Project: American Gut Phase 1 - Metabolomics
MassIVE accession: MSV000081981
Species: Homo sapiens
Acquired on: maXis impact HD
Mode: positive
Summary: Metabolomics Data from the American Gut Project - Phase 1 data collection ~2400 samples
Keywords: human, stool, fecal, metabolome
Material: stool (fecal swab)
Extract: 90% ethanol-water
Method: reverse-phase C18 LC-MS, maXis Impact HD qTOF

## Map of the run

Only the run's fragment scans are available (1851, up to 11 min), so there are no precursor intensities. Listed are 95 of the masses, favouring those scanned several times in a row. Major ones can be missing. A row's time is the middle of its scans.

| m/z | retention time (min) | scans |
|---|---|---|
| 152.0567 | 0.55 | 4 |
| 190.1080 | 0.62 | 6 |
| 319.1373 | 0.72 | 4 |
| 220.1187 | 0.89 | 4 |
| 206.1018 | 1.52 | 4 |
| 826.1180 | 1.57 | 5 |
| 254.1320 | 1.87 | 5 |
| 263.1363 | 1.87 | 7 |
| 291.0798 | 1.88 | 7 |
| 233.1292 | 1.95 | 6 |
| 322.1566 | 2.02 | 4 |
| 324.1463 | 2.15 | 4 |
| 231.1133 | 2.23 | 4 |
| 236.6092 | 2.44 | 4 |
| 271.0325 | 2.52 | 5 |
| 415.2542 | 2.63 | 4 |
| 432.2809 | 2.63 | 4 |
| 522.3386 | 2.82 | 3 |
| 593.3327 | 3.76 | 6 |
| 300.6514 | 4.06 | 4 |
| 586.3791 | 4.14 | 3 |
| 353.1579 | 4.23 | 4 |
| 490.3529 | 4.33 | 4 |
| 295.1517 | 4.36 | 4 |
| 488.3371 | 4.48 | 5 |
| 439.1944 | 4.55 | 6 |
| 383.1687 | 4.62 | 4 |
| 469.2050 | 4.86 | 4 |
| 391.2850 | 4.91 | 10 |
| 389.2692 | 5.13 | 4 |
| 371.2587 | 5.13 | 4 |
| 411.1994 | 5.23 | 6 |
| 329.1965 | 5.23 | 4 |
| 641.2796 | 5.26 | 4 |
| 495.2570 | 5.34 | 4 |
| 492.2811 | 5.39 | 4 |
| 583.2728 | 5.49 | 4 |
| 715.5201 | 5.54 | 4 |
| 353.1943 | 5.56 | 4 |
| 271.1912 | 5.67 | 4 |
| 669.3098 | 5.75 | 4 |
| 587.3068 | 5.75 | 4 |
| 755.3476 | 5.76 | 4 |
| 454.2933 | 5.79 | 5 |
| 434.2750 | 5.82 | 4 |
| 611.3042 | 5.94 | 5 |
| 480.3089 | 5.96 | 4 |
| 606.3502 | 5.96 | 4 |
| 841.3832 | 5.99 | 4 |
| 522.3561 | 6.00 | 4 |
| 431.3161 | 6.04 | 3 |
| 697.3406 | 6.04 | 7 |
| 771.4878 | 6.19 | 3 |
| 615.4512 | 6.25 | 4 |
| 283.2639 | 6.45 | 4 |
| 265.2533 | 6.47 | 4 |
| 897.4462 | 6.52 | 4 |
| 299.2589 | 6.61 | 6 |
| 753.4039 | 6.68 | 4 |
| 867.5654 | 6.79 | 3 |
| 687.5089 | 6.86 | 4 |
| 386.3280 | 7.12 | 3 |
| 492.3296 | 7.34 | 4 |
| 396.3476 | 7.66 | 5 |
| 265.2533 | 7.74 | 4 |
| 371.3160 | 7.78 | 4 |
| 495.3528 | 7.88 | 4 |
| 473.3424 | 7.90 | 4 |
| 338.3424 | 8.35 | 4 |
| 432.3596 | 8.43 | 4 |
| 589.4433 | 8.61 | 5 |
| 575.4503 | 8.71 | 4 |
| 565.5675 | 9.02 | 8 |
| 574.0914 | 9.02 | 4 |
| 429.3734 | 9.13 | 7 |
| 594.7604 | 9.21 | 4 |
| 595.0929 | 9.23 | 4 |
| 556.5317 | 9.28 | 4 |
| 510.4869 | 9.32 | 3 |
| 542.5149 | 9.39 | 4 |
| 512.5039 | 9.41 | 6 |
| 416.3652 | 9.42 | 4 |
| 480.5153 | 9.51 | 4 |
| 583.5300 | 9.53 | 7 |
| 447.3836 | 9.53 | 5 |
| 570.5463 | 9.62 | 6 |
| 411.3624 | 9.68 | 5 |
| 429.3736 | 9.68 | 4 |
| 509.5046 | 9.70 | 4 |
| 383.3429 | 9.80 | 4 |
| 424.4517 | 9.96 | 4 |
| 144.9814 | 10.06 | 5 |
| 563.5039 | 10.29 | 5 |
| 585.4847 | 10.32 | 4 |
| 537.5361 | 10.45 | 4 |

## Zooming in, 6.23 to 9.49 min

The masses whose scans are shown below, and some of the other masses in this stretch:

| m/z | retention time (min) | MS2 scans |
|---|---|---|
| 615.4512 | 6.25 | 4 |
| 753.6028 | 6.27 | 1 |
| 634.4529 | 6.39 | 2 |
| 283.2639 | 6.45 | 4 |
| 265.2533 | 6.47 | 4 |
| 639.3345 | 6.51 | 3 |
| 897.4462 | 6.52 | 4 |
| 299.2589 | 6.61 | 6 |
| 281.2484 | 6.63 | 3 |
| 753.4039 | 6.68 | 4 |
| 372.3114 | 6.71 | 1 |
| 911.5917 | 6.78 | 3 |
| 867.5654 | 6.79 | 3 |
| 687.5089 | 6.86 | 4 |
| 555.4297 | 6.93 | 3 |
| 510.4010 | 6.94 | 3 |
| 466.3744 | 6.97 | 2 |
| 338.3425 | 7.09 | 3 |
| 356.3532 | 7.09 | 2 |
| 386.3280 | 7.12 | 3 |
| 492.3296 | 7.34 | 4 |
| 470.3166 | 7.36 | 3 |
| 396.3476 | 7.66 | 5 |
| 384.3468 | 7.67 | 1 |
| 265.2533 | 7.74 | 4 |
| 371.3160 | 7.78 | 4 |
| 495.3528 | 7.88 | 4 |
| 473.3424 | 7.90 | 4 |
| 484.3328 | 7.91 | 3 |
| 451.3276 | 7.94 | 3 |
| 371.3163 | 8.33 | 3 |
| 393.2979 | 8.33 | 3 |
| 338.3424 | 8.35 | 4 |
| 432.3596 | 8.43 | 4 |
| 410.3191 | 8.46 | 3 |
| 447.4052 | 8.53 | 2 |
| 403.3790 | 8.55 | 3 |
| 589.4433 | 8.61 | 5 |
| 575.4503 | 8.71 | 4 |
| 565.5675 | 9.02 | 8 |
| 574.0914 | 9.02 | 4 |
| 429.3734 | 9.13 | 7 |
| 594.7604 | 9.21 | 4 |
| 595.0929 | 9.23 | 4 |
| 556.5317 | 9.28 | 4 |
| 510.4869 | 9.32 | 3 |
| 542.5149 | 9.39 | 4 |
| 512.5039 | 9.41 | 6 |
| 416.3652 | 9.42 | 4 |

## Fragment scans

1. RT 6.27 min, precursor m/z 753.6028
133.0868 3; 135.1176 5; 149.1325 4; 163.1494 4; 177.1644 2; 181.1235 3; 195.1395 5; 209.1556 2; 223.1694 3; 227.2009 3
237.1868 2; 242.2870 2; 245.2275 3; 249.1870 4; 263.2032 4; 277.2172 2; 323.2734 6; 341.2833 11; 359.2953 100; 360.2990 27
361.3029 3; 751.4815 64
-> Composition C48H81O6+; not identified further. Estimated probability 1.00. Likely class: Steroids and steroid derivatives.

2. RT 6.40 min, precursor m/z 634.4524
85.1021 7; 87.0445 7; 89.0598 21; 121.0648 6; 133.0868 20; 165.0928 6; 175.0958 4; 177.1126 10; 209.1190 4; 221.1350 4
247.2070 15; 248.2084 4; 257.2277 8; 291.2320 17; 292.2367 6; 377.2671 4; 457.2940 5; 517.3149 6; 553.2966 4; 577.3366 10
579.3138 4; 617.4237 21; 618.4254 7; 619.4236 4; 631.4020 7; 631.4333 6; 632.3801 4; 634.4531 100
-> Nonoxynol-9, CCCCCCCCCc1ccc(OCCOCCOCCOCCOCCOCCOCCOCCOCCO)cc1 or a close isomer (C33H60O10, [M+NH4]+). Estimated probability 0.93.
Ranked candidates for C33H60O10 [M+NH4]+: 0.43 Nonoxynol-9, CCCCCCCCCc1ccc(OCCOCCOCCOCCOCCOCCOCCOCCOCCO)cc1 | 0.08 CCCCCCC(C)(C)c1ccc(OCCOCCOCCOCCOCCOCCOCCOCCOCCO)cc1 | 0.04 CCC(C)CC(C)(CC)c1ccc(OCCOCCOCCOCCOCCOCCOCCOCCOCCO)cc1 | 0.45 not listed

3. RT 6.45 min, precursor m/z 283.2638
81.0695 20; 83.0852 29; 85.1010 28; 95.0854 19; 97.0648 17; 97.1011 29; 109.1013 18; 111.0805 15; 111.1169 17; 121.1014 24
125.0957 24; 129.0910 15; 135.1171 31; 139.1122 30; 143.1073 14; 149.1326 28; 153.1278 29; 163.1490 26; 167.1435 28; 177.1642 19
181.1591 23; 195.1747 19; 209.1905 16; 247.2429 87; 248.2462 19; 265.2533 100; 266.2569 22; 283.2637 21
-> Composition C18H35O2+; not identified further. Estimated probability 1.00.

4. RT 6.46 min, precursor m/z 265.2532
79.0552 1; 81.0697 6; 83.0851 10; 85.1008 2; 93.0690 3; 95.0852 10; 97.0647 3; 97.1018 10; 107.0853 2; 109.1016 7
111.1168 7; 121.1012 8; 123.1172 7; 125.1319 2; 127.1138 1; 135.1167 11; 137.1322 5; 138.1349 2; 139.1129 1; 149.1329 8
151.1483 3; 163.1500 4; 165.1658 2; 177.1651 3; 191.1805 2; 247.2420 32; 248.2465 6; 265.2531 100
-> Composition C18H33O+; not identified further. Estimated probability 1.00. Likely class: Fatty Acyls.

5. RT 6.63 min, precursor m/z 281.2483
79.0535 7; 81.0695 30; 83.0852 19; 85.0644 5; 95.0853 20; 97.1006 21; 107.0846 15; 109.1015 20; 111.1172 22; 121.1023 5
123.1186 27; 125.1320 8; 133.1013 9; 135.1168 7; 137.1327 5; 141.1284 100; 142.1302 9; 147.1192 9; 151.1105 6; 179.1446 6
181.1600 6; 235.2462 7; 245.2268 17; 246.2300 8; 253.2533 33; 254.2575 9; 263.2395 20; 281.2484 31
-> Composition C18H33O2+; not identified further. Estimated probability 1.00.

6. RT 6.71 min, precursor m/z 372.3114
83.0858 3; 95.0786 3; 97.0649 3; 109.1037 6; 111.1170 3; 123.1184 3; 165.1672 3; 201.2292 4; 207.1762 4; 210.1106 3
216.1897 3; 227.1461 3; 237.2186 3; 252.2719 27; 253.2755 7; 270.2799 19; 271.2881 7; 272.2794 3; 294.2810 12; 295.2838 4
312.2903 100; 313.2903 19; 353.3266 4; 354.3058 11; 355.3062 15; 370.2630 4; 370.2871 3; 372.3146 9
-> Composition C21H42NO4+; not identified further. Estimated probability 0.98.

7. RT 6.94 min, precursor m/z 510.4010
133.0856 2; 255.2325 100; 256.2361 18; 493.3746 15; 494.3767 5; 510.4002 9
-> Mass differences fit NH3 to 493.3746. Tentatively CCCCCCCCCCCCCC(=O)OCCOCCOCCOCCOCCOCCO or a related isomer (C26H52O8, [M+NH4]+). Estimated probability 0.60. Likely class: Fatty Acyls.

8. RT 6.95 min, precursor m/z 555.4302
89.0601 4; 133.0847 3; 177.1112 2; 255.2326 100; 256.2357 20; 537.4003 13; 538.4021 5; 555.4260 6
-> Ranked ion formulas (unconfirmed): C33H55N4O3+ 0.12.

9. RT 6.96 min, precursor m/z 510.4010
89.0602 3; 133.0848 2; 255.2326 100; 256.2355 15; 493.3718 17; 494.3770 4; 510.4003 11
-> Tentatively CCCCCCCCCCCCCC(=O)OCCOCCOCCOCCOCCOCCO or a related isomer (C26H52O8, [M+NH4]+). Estimated probability 0.60. Likely class: Fatty Acyls.

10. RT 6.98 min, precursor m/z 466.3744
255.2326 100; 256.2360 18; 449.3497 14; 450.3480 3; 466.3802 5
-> Tentatively CCCCCCCCCCCCCC(=O)OCCOCCOCCOCCOCCO or a related isomer (C24H48O7, [M+NH4]+). Estimated probability 0.67. Likely class: Fatty Acyls.

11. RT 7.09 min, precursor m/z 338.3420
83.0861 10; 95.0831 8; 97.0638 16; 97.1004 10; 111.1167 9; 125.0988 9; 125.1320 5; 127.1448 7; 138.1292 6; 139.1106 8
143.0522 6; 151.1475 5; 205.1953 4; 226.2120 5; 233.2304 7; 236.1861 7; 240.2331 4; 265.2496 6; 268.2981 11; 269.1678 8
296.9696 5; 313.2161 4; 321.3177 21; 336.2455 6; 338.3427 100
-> Tentative composition C22H44NO+.

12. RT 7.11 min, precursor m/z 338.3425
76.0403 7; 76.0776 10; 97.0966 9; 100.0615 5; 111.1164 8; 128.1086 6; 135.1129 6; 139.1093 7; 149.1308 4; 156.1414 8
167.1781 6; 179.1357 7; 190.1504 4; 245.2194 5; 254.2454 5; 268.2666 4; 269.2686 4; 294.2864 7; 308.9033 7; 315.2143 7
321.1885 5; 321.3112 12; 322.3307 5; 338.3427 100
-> Tentative composition C22H44NO+.

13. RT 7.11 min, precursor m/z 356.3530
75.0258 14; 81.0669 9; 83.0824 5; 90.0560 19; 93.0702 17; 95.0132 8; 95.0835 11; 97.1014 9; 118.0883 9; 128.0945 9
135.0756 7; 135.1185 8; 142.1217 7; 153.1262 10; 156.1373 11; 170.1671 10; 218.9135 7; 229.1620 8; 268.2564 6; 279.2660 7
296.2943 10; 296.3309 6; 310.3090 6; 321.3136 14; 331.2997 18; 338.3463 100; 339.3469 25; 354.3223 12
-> Composition C22H46NO2+; not identified further.

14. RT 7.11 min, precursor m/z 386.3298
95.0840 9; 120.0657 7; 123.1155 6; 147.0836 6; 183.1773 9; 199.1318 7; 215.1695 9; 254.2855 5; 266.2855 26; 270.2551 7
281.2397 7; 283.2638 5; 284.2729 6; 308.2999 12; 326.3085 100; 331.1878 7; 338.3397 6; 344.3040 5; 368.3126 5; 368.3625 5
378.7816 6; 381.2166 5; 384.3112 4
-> Mass differences fit C2H4O2 to 326.3085. Low-mass fragments fit 120.0657 C4H10NO3+.

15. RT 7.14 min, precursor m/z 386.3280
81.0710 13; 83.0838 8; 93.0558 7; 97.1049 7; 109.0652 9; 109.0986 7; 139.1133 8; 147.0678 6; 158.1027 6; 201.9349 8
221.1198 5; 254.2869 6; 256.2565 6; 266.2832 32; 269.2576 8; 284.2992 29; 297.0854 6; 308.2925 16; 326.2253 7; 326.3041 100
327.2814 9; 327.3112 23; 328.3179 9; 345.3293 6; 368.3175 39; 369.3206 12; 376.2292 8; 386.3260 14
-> Composition C22H44NO4+; not identified further. Estimated probability 0.98.

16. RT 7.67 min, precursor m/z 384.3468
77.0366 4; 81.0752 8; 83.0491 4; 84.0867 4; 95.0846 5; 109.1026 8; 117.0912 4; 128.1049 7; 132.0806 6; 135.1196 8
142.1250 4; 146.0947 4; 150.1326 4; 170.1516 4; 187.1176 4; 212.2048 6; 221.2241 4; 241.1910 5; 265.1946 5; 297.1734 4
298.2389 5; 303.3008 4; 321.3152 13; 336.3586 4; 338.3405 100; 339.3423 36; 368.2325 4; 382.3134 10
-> Composition C23H46NO3+; not identified further. Estimated probability 0.97.

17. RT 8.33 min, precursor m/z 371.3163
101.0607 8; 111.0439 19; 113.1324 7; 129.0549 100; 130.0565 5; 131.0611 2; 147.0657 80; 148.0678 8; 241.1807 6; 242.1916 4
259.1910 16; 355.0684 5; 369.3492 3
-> Tentative: Di(2-ethylhexyl) adipate (C22H42O4, [M+H]+), CCCCC(CC)COC(=O)CCCCC(=O)OCC(CC)CCCC, or a close isomer. (Lipids and lipid-like molecules / Fatty Acyls)

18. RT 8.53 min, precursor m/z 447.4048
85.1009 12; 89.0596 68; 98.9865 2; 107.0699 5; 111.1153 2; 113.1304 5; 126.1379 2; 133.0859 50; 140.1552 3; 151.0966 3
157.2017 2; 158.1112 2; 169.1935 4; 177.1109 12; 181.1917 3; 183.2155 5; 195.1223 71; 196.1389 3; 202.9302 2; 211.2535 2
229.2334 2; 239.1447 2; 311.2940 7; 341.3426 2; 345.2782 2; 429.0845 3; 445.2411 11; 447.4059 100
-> Ion C26H55O5+, likely [M+H]+ of C26H54O5; structure open. Estimated probability 0.93.
Ranked candidates for C26H54O5 [M+H]+: 0.49 2-[2-[2-(2-octadecoxyethoxy)ethoxy]ethoxy]ethanol, CCCCCCCCCCCCCCCCCCOCCOCCOCCOCCO | 0.51 not listed

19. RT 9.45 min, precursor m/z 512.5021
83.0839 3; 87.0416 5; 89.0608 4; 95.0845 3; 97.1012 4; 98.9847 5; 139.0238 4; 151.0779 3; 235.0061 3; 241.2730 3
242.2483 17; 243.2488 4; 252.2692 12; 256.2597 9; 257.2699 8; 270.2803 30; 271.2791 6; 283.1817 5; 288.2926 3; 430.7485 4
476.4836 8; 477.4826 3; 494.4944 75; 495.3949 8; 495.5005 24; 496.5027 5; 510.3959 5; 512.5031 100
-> Ion C32H66NO3+, likely [M+H]+ of C32H65NO3; structure open. Estimated probability 0.95. Likely class: Sphingolipids.

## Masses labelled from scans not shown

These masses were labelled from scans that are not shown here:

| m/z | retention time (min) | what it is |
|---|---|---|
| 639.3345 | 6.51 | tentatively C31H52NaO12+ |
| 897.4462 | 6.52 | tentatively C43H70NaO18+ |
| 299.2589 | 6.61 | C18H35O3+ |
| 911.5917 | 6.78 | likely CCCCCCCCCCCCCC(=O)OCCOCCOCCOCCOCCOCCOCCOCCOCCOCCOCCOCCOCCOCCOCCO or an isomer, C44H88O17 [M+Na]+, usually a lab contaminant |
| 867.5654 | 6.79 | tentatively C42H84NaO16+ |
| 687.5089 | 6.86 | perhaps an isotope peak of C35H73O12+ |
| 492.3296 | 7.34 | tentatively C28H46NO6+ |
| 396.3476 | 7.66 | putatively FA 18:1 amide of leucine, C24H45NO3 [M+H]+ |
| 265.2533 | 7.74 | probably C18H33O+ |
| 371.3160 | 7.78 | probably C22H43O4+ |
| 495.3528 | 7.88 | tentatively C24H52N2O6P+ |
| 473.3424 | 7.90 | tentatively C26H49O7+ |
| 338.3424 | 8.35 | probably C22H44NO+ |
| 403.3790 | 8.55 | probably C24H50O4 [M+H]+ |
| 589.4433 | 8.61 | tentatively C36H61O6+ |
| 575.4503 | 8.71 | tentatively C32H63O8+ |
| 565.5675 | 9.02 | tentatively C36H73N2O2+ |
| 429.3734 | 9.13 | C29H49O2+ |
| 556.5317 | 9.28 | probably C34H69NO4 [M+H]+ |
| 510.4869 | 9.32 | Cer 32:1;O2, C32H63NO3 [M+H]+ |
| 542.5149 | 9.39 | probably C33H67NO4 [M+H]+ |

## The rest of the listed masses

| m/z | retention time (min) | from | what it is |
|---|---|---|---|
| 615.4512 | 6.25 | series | probably an ethoxylated polymer, one of a series 44.026 Da apart in neutral mass |
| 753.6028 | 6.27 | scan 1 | C48H81O6+ |
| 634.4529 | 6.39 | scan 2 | Nonoxynol-9 or an isomer, C33H60O10 [M+NH4]+, usually a lab contaminant |
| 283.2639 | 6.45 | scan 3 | C18H35O2+ |
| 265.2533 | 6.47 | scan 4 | C18H33O+ |
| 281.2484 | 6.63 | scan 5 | C18H33O2+ |
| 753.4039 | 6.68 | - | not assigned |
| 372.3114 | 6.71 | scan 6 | C21H42NO4+ |
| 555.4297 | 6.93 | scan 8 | not assigned |
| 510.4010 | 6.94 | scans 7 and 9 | tentatively CCCCCCCCCCCCCC(=O)OCCOCCOCCOCCOCCOCCO or an isomer, C26H52O8 [M+NH4]+, usually a lab contaminant |
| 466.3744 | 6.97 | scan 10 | tentatively CCCCCCCCCCCCCC(=O)OCCOCCOCCOCCOCCO or an isomer, C24H48O7 [M+NH4]+, usually a lab contaminant |
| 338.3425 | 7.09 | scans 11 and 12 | tentatively C22H44NO+ |
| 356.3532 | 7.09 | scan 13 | probably C22H46NO2+ |
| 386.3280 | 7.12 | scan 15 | C22H44NO4+ |
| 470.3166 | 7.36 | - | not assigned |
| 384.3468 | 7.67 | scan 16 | C23H46NO3+ |
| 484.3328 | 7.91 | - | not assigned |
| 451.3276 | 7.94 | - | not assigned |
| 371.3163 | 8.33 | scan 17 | tentatively Di(2-ethylhexyl) adipate or an isomer, C22H42O4 [M+H]+, usually a lab contaminant |
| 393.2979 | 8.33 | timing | probably [M+Na]+ of the molecule that gives 371.3163 (tentatively Di(2-ethylhexyl) adipate or an isomer), usually a lab contaminant |
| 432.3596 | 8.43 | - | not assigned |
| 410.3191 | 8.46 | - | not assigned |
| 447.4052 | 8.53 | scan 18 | probably C26H54O5 [M+H]+ |
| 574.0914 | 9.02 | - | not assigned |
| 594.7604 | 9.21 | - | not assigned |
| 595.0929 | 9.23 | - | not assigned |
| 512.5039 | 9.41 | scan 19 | probably C32H65NO3 [M+H]+ |
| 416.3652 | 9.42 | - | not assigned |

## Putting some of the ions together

- At 8.33 min, 2 masses probably come from one molecule, tentatively Di(2-ethylhexyl) adipate or an isomer (C22H42O4), usually a lab contaminant: 371.3163 [M+H]+ and 393.2979 [M+Na]+.